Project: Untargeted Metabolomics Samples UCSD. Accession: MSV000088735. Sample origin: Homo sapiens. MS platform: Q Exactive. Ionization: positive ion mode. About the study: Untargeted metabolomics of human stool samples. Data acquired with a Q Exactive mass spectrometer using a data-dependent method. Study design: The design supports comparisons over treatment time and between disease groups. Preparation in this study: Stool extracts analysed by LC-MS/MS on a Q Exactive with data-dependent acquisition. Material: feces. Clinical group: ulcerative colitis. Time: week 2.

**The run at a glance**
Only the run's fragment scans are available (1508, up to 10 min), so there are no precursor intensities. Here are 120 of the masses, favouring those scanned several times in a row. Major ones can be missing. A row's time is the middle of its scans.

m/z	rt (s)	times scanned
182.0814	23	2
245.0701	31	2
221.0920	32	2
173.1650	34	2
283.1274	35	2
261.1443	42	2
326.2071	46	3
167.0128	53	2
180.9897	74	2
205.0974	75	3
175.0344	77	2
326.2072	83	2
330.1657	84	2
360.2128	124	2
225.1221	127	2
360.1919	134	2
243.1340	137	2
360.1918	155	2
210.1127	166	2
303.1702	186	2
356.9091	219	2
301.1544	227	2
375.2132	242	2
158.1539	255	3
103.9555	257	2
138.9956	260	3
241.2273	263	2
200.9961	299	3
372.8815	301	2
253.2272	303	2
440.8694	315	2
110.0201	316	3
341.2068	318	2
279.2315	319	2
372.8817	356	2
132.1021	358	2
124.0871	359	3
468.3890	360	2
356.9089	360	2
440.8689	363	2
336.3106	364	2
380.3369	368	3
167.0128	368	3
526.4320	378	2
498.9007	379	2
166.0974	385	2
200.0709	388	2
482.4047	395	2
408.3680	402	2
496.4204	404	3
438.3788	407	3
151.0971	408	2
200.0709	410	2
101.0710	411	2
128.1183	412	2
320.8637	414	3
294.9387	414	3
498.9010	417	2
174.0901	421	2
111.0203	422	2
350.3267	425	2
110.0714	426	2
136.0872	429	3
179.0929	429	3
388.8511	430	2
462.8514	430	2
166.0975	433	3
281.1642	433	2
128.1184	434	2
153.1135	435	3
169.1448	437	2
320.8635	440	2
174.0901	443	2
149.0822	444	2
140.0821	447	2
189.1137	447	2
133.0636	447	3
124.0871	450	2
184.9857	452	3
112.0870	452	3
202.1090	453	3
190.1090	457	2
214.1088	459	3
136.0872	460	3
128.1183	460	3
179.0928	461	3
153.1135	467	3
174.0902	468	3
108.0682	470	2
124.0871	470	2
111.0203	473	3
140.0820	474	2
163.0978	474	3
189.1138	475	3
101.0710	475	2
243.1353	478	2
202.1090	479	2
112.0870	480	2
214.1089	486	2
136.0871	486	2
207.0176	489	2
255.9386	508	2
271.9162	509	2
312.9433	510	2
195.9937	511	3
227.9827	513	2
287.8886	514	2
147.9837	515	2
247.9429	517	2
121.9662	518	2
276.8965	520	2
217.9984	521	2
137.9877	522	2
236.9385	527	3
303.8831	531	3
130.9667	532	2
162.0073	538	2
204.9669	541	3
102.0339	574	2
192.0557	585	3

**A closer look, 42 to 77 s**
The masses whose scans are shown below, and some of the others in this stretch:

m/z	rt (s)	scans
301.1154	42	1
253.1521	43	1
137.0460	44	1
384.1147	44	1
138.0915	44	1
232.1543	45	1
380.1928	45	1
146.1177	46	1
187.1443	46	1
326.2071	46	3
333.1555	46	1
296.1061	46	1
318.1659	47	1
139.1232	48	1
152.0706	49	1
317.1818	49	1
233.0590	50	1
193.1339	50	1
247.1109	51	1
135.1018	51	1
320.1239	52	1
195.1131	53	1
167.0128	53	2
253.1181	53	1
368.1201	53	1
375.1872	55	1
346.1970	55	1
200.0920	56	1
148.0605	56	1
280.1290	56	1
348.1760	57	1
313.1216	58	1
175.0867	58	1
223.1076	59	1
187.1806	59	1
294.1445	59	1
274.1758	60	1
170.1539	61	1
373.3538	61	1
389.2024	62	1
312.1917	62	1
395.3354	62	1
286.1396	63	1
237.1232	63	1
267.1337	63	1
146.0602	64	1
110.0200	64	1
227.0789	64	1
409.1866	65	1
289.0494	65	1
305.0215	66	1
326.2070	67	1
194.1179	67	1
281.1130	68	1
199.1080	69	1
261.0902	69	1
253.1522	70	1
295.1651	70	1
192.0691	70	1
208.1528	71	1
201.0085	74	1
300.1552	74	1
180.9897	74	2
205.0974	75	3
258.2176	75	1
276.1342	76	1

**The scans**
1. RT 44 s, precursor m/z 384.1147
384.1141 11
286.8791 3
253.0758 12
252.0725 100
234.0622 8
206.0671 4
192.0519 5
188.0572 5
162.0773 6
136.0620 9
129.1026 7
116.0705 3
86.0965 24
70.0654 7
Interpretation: Formula C14H17N5O8, ion [M+H]+. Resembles S-N6-succinyladenosine (O=C(O)CC(Nc1ncnc2c1ncn2C1OC(CO)C(O)C1O)C(=O)O) but not peak for peak; possibly an isomer.
Assigned peaks: 384.1141: C14H18N5O8+ precursor | 252.0725: C9H10N5O4+ | 234.0622: C9H8N5O3+ | 206.0671: C8H8N5O2+ | 192.0519: C7H6N5O2+ | 188.0572: C8H6N5O+ | 162.0773: C7H8N5+ | 136.0620: C5H6N5+

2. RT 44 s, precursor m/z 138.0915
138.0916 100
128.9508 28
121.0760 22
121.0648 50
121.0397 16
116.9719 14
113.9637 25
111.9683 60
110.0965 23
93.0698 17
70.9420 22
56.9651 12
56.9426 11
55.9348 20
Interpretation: Ion formula C8H12NO+; adduct and structure open. This scan alone may not settle the call.

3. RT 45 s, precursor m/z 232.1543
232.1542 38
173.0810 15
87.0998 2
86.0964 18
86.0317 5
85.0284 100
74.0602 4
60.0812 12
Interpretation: Lipid CAR 4:0 (C11H21NO4, [M+H]+), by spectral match.
Assigned peaks: 232.1542: C11H22NO4+ precursor | 173.0810: C8H13O4+ loss of C3H9N | 85.0284: C4H5O2+ | 60.0812: C3H10N+

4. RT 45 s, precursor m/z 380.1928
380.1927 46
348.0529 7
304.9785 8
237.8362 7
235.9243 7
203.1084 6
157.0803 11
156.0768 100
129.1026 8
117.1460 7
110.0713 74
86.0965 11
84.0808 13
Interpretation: Ion formula probably C17H26N5O5+.
Assigned peaks: 380.1927: C17H26N5O5+ precursor | 156.0768: C6H10N3O2+ | 129.1026: C6H13N2O+ | 110.0713: C5H8N3+ | 86.0965: C5H12N+ | 84.0808: C5H10N+

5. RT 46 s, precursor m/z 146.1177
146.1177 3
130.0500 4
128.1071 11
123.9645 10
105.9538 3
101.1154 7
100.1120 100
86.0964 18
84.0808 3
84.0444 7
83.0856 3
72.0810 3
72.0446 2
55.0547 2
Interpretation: Ion formula C7H16NO2+; adduct and structure open.
Assigned peaks: 146.1177: C7H16NO2+ precursor | 128.1071: C7H14NO+ loss of H2O | 100.1120: C6H14N+ loss of CH2O2 | 86.0964: C5H12N+ loss of C2H4O2 | 84.0444: C4H6NO+

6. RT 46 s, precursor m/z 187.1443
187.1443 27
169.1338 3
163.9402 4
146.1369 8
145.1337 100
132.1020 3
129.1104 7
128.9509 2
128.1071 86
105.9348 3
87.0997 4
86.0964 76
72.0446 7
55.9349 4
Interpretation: Putatively N-(5-acetamidopentyl)acetamide (C9H18N2O2, [M+H]+): CC(=O)NCCCCCNC(C)=O.
Assigned peaks: 187.1443: C9H19N2O2+ precursor | 169.1338: C9H17N2O+ loss of H2O | 145.1337: C7H17N2O+ loss of C2H2O | 128.1071: C7H14NO+ loss of C2H5NO | 86.0964: C5H12N+ | 72.0446: C3H6NO+

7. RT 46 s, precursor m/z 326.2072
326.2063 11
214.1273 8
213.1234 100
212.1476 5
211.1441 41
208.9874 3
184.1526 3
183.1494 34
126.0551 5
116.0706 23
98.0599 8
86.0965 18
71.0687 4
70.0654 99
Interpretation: [M+H]+ of C16H27N3O4; a weak lead is Ile-Pro-Pro, CCC(C)C(N)C(=O)N1CCCC1C(=O)N1CCCC1C(=O)O or something close to it.
Assigned peaks: 326.2063: C16H28N3O4+ precursor | 213.1234: C10H17N2O3+ | 211.1441: C11H19N2O2+ | 183.1494: C10H19N2O+ | 126.0551: C6H8NO2+ | 116.0706: C5H10NO2+ | 98.0599: C5H8NO+ | 86.0965: C5H12N+ | 70.0654: C4H8N+

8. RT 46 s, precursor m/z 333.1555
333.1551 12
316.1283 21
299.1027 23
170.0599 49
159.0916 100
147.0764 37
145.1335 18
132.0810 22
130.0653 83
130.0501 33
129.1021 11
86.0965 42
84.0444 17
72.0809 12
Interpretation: [M+H]+ of C16H20N4O4; a weak lead is tryptophylglutamine, NC(=O)CCC(NC(=O)C(N)Cc1c[nH]c2ccccc12)C(=O)O or something close to it.
Assigned peaks: 333.1551: C16H21N4O4+ precursor | 316.1283: C16H18N3O4+ loss of NH3 | 170.0599: C11H8NO+ | 159.0916: C10H11N2+ | 147.0764: C5H11N2O3+ | 132.0810: C9H10N+ | 130.0653: C9H8N+ | 130.0501: C5H8NO3+ | 129.1021: C6H13N2O+ | 86.0965: C5H12N+ | 84.0444: C4H6NO+ | 72.0809: C4H10N+

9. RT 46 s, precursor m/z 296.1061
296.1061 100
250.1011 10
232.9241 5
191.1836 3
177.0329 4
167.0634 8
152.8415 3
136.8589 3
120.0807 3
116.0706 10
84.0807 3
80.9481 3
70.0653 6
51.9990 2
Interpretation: Losses from the precursor: CH2O2 to 250.1011, C5H7NO3 to 167.0634. Candidate ion formulas, none certain: C13H18N3O3S+ 0.94. The first would be C13H17N3O3S as [M+H]+. Assuming C13H18N3O3S+: fragment formulas: 250.1011 C12H16N3OS+, 177.0329 C5H9N2O3S+, 167.0634 C8H11N2S+, 120.0807 C8H10N+, 116.0706 C5H10NO2+, 84.0807 C5H10N+, 70.0653 C4H8N+.

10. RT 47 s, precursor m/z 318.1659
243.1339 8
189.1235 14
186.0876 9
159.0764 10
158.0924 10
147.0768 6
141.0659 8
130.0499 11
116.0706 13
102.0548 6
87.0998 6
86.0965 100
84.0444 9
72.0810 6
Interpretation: Ion C13H24N3O6+, likely [M+H]+ of C13H23N3O6; structure open.
Assigned peaks: 243.1339: C11H19N2O4+ loss of C2H5NO2 | 189.1235: C8H17N2O3+ | 186.0876: C7H12N3O3+ | 159.0764: C6H11N2O3+ | 158.0924: C6H12N3O2+ | 147.0768: C5H11N2O3+ | 141.0659: C6H9N2O2+ | 130.0499: C5H8NO3+ | 116.0706: C5H10NO2+ | 102.0548: C4H8NO2+ | 86.0965: C5H12N+ | 84.0444: C4H6NO+ | 72.0810: C4H10N+

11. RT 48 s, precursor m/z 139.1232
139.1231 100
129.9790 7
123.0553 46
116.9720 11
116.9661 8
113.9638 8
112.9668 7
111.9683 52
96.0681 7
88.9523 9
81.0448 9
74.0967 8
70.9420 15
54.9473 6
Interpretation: Ion formula C8H15N2+; adduct and structure open. This scan alone may not settle the call. Some main peaks are unassigned, so the spectrum may be mixed.

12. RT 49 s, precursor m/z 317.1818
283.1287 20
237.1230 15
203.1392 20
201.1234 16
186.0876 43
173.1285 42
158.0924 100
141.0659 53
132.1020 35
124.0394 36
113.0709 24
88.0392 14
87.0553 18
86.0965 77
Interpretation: Ion C13H25N4O5+, likely [M+H]+ of C13H24N4O5; structure open.
Ranked candidates for C13H24N4O5 [M+H]+: Asn-Ala-Leu, CC(C)CC(NC(=O)C(C)NC(=O)C(N)CC(N)=O)C(=O)O, p=19% | Asn-Ala-Ile, CCC(C)C(NC(=O)C(C)NC(=O)C(N)CC(N)=O)C(=O)O, p=11% | other, p=70%
Assigned peaks: 237.1230: C12H17N2O3+ | 203.1392: C9H19N2O3+ | 201.1234: C9H17N2O3+ | 186.0876: C7H12N3O3+ | 173.1285: C8H17N2O2+ | 158.0924: C6H12N3O2+ | 141.0659: C6H9N2O2+ | 132.1020: C6H14NO2+ | 124.0394: C6H6NO2+ | 113.0709: C5H9N2O+ | 88.0392: C3H6NO2+ | 87.0553: C3H7N2O+ | 86.0965: C5H12N+

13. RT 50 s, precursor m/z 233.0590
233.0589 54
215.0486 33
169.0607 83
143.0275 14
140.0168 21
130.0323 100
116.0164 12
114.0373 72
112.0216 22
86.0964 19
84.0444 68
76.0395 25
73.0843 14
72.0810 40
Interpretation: Ion formula C8H13N2O4S+; adduct and structure open.
Assigned peaks: 233.0589: C8H13N2O4S+ precursor | 215.0486: C8H11N2O3S+ loss of H2O | 169.0607: C7H9N2O3+ loss of CH4OS | 143.0275: C5H7N2OS+ loss of C3H6O3 | 140.0168: C6H6NOS+ loss of C2H7NO3 | 130.0323: C5H8NOS+ | 116.0164: C4H6NOS+ | 114.0373: C5H8NS+ | 112.0216: C5H6NS+ | 86.0964: C5H12N+ | 84.0444: C4H6NO+ | 76.0395: C2H6NO2+ | 72.0810: C4H10N+

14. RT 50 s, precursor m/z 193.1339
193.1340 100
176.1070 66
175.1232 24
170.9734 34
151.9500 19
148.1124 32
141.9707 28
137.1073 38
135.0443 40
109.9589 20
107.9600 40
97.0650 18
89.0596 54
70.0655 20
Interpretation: Ion formula probably C11H17N2O+. This ion alone may not settle the call.

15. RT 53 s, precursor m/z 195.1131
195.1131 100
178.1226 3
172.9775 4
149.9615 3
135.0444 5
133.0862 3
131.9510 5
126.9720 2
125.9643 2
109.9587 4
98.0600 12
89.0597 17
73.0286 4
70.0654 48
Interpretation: Ion C10H15N2O2+, likely [M+H]+ of C10H14N2O2; structure open.
Ranked candidates for C10H14N2O2 [M+H]+: O=C1C2CCCN2C(=O)C2CCCN12, p=50% | C=CCC1NC(=O)C2CCCN2C1=O, p=4% | O=C1NC2(CCC2)C(=O)N2CCCC12, p=3% | other, p=43%
Assigned peaks: 195.1131: C10H15N2O2+ precursor | 135.0444: C8H7O2+ loss of C2H8N2 | 98.0600: C5H8NO+ loss of C5H7NO | 73.0286: C3H5O2+ | 70.0654: C4H8N+

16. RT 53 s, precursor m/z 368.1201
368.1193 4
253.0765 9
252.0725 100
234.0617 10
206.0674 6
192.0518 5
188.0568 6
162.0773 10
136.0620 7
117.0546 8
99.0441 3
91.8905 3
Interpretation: Ion C14H18N5O7+, likely [M+H]+ of C14H17N5O7; structure open.
Ranked candidates for C14H17N5O7 [M+H]+: O=C(O)CC(Nc1ncnc2c1ncn2C1CC(O)C(CO)O1)C(=O)O (in silico), p=21% | other, p=79%
Assigned peaks: 368.1193: C14H18N5O7+ precursor | 252.0725: C9H10N5O4+ | 206.0674: C8H8N5O2+ | 192.0518: C7H6N5O2+ | 188.0568: C8H6N5O+ | 162.0773: C7H8N5+ | 136.0620: C5H6N5+ | 117.0546: C5H9O3+

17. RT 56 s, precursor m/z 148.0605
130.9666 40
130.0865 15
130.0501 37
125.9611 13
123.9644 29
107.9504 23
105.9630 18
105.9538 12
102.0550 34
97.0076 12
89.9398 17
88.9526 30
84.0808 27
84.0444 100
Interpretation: glutamic acid, NC(CCC(=O)O)C(=O)O; C5H9NO4, [M+H]+. No standard was run.

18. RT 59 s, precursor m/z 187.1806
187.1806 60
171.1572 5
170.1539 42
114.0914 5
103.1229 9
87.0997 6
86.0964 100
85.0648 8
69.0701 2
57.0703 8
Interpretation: Ion formula C10H23N2O+; adduct and structure open.
Assigned peaks: 187.1806: C10H23N2O+ precursor | 170.1539: C10H20NO+ loss of NH3 | 114.0914: C6H12NO+ loss of C4H11N | 103.1229: C5H15N2+ loss of C5H8O | 86.0964: C5H12N+ | 85.0648: C5H9O+ | 57.0703: C4H9+

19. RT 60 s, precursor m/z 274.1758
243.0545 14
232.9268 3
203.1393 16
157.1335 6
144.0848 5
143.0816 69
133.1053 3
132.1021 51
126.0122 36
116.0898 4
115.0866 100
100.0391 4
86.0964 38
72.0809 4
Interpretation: Ion C12H24N3O4+, likely [M+H]+ of C12H23N3O4; structure open.
Ranked candidates for C12H23N3O4 [M+H]+: Ala-Ala-Leu, CC(C)CC(NC(=O)C(C)NC(=O)C(C)N)C(=O)O, p=19% | Ala-Ala-Ile, CCC(C)C(NC(=O)C(C)NC(=O)C(C)N)C(=O)O, p=14% | other, p=67%
Assigned peaks: 203.1393: C9H19N2O3+ loss of C3H5NO | 157.1335: C8H17N2O+ | 143.0816: C6H11N2O2+ | 132.1021: C6H14NO2+ | 115.0866: C5H11N2O+ | 100.0391: C4H6NO2+ | 86.0964: C5H12N+ | 72.0809: C4H10N+

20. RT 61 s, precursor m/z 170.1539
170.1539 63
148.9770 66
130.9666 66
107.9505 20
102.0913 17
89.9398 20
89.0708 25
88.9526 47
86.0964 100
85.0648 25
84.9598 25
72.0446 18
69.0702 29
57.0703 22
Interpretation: Ion C10H20NO+, likely [M+H]+ of C10H19NO; structure open. Some main peaks are unassigned, so the spectrum may be mixed.

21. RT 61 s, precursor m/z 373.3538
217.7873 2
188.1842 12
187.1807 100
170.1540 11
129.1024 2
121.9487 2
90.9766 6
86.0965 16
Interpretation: Ion formula C20H45N4O2+; adduct and structure open.
Assigned peaks: 187.1807: C10H23N2O+ | 170.1540: C10H20NO+ | 86.0965: C5H12N+

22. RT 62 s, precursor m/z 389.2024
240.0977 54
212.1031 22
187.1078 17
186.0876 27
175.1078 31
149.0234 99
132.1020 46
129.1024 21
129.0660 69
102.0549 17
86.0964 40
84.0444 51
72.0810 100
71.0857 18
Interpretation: Ion C16H29N4O7+, likely [M+H]+ of C16H28N4O7; structure open.
Assigned peaks: 240.0977: C10H14N3O4+ | 212.1031: C9H14N3O3+ | 187.1078: C8H15N2O3+ | 186.0876: C7H12N3O3+ | 175.1078: C7H15N2O3+ | 149.0234: C8H5O3+ | 132.1020: C6H14NO2+ | 129.1024: C6H13N2O+ | 129.0660: C5H9N2O2+ | 102.0549: C4H8NO2+ | 86.0964: C5H12N+ | 84.0444: C4H6NO+ | 72.0810: C4H10N+ | 71.0857: C5H11+

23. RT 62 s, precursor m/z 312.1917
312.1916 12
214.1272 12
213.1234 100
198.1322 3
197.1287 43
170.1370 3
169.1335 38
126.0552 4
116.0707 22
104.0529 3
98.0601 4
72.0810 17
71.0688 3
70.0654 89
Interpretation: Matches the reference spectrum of Val-pro-pro. Formula C15H25N3O4, ion [M+H]+, structure CC(C)C(N)C(=O)N1CCCC1C(=O)N1CCCC1C(=O)O.
Assigned peaks: 312.1916: C15H26N3O4+ precursor | 213.1234: C10H17N2O3+ loss of C5H9NO | 197.1287: C10H17N2O2+ | 169.1335: C9H17N2O+ | 116.0707: C5H10NO2+ | 72.0810: C4H10N+ valine immonium | 70.0654: C4H8N+ pyrrolinium (proline/pyrrolidine immonium)

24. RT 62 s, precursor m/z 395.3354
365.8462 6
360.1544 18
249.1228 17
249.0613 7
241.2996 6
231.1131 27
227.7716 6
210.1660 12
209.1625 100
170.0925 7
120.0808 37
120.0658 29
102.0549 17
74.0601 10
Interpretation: Ion formula C20H44N4NaO2+; adduct and structure open. This ion alone may not settle the call.
Assigned peaks: 209.1625: C10H22N2NaO+ | 120.0808: C8H10N+ | 102.0549: C4H8NO2+ | 74.0601: C3H8NO+

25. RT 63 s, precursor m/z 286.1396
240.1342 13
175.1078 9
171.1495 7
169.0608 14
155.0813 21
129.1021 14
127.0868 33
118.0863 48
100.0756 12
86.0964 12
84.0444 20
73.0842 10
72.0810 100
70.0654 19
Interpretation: Ion C12H20N3O5+, likely [M+H]+ of C12H19N3O5; structure open.
Ranked candidates: CC(C)C(NC(=O)CNC(=O)C1CCC(=O)N1)C(=O)O as [M+H]+ (in silico), p=19% | Glu-Gly-Val, CC(C)C(NC(=O)CNC(=O)C(N)CCC(=O)O)C(=O)O as [M+H-H2O]+, p=5% | other, p=76%
Assigned peaks: 240.1342: C11H18N3O3+ loss of CH2O2 | 175.1078: C7H15N2O3+ | 171.1495: C9H19N2O+ | 169.0608: C7H9N2O3+ | 155.0813: C7H11N2O2+ | 129.1021: C6H13N2O+ | 127.0868: C6H11N2O+ | 118.0863: C5H12NO2+ | 100.0756: C5H10NO+ | 86.0964: C5H12N+ | 84.0444: C4H6NO+ | 72.0810: C4H10N+ | 70.0654: C4H8N+

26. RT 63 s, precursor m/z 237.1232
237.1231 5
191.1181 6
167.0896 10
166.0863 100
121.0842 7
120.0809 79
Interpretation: Ion C12H17N2O3+, likely [M+H]+ of C12H16N2O3; structure open. Class: Carboxylic acids and derivatives.
Ranked candidates for C12H16N2O3 [M+H]+: Ala-phe, CC(N)C(=O)NC(Cc1ccccc1)C(=O)O, p=30% | other, p=70%
Assigned peaks: 237.1231: C12H17N2O3+ precursor | 191.1181: C11H15N2O+ loss of CH2O2 | 166.0863: C9H12NO2+ loss of C3H5NO | 120.0809: C8H10N+

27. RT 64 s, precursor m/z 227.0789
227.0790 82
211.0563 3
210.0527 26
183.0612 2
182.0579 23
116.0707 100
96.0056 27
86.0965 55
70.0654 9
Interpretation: Tentatively Tryptophan, NC(Cc1c[nH]c2ccccc12)C(=O)O (C11H12N2O2, [M+Na]+).
Ranked candidates for C11H12N2O2 [M+Na]+: Tryptophan, NC(Cc1c[nH]c2ccccc12)C(=O)O, p=57% | other, p=43%
Assigned peaks: 227.0790: C11H12N2NaO2+ precursor | 210.0527: C11H9NNaO2+ loss of NH3 | 182.0579: C10H9NNaO+ loss of CH3NO | 116.0707: C5H10NO2+ | 96.0056: C2H3NNaO2+ | 70.0654: C4H8N+

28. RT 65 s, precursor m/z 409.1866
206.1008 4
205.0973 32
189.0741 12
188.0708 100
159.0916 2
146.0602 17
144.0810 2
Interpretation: Comes out with scan 27, and the two masses fit one molecule, C11H12N2O2, as [M+Na]+ there and [2M+H]+ here. So this ion is probably C22H25N4O4+.
Assigned peaks: 205.0973: C11H13N2O2+ | 188.0708: C11H10NO2+ | 146.0602: C9H8NO+

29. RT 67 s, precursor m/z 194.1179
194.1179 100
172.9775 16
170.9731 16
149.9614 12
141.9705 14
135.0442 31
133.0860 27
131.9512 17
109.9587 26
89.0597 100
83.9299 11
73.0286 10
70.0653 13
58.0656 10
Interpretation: Ion formula probably C11H16NO2+. The call may need more than this one scan.
Assigned peaks: 194.1179: C11H16NO2+ precursor | 135.0442: C8H7O2+ loss of C3H9N | 73.0286: C3H5O2+ | 70.0653: C4H8N+ | 58.0656: C3H8N+

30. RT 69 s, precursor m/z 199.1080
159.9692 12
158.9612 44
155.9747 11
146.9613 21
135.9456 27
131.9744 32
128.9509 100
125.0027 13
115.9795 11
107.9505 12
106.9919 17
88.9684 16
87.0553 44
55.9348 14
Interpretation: Ion formula probably C9H15N2O3+. This ion alone may not settle the call. Some main peaks are unassigned, so the spectrum may be mixed.

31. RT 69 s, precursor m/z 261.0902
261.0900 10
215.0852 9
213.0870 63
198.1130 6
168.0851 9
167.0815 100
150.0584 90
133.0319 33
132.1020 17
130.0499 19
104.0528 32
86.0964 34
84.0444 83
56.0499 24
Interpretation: C10H16N2O4S, seen as [M+H]+. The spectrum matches PyroGlu-Met, CSCCC(NC(=O)C1CCC(=O)N1)C(=O)O (MSI level 2). Isomers are not excluded.
Assigned peaks: 261.0900: C10H17N2O4S+ precursor | 215.0852: C9H15N2O2S+ loss of CH2O2 | 213.0870: C9H13N2O4+ loss of CH4S | 198.1130: C10H16NO3+ loss of HNOS | 167.0815: C8H11N2O2+ loss of C2H6O2S | 150.0584: C5H12NO2S+ | 133.0319: C5H9O2S+ | 132.1020: C6H14NO2+ | 130.0499: C5H8NO3+ | 104.0528: C4H10NS+ | 86.0964: C5H12N+ | 84.0444: C4H6NO+

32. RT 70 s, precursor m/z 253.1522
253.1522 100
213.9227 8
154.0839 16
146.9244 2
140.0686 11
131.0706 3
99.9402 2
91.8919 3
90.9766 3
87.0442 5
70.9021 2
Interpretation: Ion C11H22N2NaO3+, likely [M+Na]+ of C11H22N2O3; structure open. Class: Carboxylic acids and derivatives.
Ranked candidates for C11H22N2O3 [M+Na]+: Leucylvaline, CC(C)CC(N)C(=O)NC(C(=O)O)C(C)C, p=6% | Valylleucine, CC(C)CC(NC(=O)C(N)C(C)C)C(=O)O, p=6% | ValylIsoleucine, CCC(C)C(NC(=O)C(N)C(C)C)C(=O)O, p=6% | other, p=82%
Assigned peaks: 253.1522: C11H22N2NaO3+ precursor | 154.0839: C6H13NNaO2+ loss of C5H9NO | 140.0686: C5H11NNaO2+ | 131.0706: C6H11O3+ | 87.0442: C4H7O2+

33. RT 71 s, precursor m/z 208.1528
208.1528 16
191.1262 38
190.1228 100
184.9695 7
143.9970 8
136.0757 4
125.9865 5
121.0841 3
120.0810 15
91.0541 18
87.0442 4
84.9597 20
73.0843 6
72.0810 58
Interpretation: Ion C12H19N2O+, likely [M+H]+ of C12H18N2O; structure open. The selected precursor is its M+1 isotope peak.

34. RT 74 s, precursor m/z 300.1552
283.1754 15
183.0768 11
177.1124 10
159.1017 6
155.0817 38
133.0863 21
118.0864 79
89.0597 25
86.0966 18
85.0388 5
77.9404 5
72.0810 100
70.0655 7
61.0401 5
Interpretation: Ion formula C13H22N3O5+; adduct and structure open.
Assigned peaks: 183.0768: C8H11N2O3+ | 177.1124: C8H17O4+ | 159.1017: C8H15O3+ | 155.0817: C7H11N2O2+ | 133.0863: C6H13O3+ | 118.0864: C5H12NO2+ | 89.0597: C4H9O2+ | 86.0966: C5H12N+ | 85.0388: C3H5N2O+ | 72.0810: C4H10N+ | 70.0655: C4H8N+

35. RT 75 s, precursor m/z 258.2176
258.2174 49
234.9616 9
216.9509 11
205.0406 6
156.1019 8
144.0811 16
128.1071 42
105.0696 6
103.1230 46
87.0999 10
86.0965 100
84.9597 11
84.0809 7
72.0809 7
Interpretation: Ion C13H28N3O2+, likely [M+H]+ of C13H27N3O2; structure open.
Ranked candidates for C13H27N3O2 [M+H]+: CC(=O)NC(CC(C)C)C(=O)NCCCCCN (in silico), p=10% | CCC(C)C(NC(C)=O)C(=O)NCCCCCN (in silico), p=8% | other, p=82%
Assigned peaks: 258.2174: C13H28N3O2+ precursor | 156.1019: C8H14NO2+ | 128.1071: C7H14NO+ | 105.0696: C8H9+ | 103.1230: C5H15N2+ | 86.0965: C5H12N+ | 84.0809: C5H10N+ | 72.0809: C4H10N+

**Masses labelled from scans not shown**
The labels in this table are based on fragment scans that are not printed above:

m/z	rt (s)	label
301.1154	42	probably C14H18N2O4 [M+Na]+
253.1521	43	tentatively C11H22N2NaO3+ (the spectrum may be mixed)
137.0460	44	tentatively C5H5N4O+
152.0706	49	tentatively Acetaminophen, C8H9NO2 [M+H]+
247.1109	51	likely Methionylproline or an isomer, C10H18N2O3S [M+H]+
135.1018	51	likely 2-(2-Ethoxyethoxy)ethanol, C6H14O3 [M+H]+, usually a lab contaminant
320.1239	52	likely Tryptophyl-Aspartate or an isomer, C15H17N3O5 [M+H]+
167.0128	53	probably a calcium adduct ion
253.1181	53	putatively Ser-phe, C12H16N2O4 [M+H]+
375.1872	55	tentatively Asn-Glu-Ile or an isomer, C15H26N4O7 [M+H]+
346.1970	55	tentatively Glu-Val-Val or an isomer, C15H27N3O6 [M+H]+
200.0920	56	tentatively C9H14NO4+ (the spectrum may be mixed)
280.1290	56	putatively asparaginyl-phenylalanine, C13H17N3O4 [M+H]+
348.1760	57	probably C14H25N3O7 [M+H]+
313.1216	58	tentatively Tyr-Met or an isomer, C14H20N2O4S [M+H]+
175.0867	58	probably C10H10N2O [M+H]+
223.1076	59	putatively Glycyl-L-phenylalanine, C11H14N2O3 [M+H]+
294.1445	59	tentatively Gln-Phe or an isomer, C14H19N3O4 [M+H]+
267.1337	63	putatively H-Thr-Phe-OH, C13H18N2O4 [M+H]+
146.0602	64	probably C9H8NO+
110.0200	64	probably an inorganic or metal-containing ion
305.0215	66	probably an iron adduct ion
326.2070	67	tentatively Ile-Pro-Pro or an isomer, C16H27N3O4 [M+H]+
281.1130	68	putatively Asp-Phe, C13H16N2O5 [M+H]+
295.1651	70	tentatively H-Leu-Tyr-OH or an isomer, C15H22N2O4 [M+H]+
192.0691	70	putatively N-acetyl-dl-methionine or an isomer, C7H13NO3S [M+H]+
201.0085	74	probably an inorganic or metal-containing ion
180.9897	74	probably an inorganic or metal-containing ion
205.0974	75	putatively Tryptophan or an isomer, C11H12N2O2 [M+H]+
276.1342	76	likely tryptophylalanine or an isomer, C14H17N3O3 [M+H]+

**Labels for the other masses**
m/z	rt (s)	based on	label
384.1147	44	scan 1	tentatively S-N6-succinyladenosine or an isomer, C14H17N5O8 [M+H]+
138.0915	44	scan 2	probably C8H12NO+
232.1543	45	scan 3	putatively CAR 4:0, C11H21NO4 [M+H]+
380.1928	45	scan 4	tentatively C17H26N5O5+
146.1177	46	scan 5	C7H16NO2+
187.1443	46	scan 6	putatively N-(5-acetamidopentyl)acetamide, C9H18N2O2 [M+H]+
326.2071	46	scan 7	tentatively Ile-Pro-Pro or an isomer, C16H27N3O4 [M+H]+
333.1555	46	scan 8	tentatively tryptophylglutamine or an isomer, C16H20N4O4 [M+H]+
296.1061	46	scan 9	unknown
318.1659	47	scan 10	probably C13H23N3O6 [M+H]+
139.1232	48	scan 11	probably C8H15N2+ (the spectrum may be mixed)
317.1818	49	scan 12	probably C13H24N4O5 [M+H]+
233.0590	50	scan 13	C8H13N2O4S+
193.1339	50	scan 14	tentatively C11H17N2O+
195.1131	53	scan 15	probably C10H14N2O2 [M+H]+
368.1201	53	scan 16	probably C14H17N5O7 [M+H]+
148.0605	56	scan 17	likely glutamic acid, C5H9NO4 [M+H]+
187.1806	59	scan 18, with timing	probably [M+NH4]+ of the molecule that gives 170.1539 (C10H19NO)
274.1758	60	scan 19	probably C12H23N3O4 [M+H]+
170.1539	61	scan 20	probably C10H19NO [M+H]+ (the spectrum may be mixed)
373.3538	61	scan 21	C20H45N4O2+
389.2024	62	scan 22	probably C16H28N4O7 [M+H]+
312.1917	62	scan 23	putatively Val-pro-pro, C15H25N3O4 [M+H]+
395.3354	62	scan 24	probably C20H44N4NaO2+
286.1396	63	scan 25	probably C12H19N3O5 [M+H]+
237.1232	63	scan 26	probably C12H16N2O3 [M+H]+
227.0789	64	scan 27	tentatively Tryptophan, C11H12N2O2 [M+Na]+
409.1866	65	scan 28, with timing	probably [2M+H]+ of the molecule that gives 227.0789 (tentatively Tryptophan)
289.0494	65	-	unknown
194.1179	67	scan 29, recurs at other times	tentatively C11H16NO2+ (perhaps background, or a peak's tail)
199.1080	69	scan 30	tentatively C9H15N2O3+ (the spectrum may be mixed)
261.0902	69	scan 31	putatively PyroGlu-Met, C10H16N2O4S [M+H]+
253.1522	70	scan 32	probably C11H22N2O3 [M+Na]+
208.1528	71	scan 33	perhaps an isotope peak of C12H19N2O+
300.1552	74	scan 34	C13H22N3O5+
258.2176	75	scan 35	probably C13H27N3O2 [M+H]+

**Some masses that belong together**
- At 61 s, 2 masses probably come from one molecule, C10H19NO: 170.1539 [M+H]+ and 187.1806 [M+NH4]+.
- At 64 s, 2 masses probably come from one molecule, tentatively Tryptophan (C11H12N2O2): 227.0789 [M+Na]+ and 409.1866 [2M+H]+.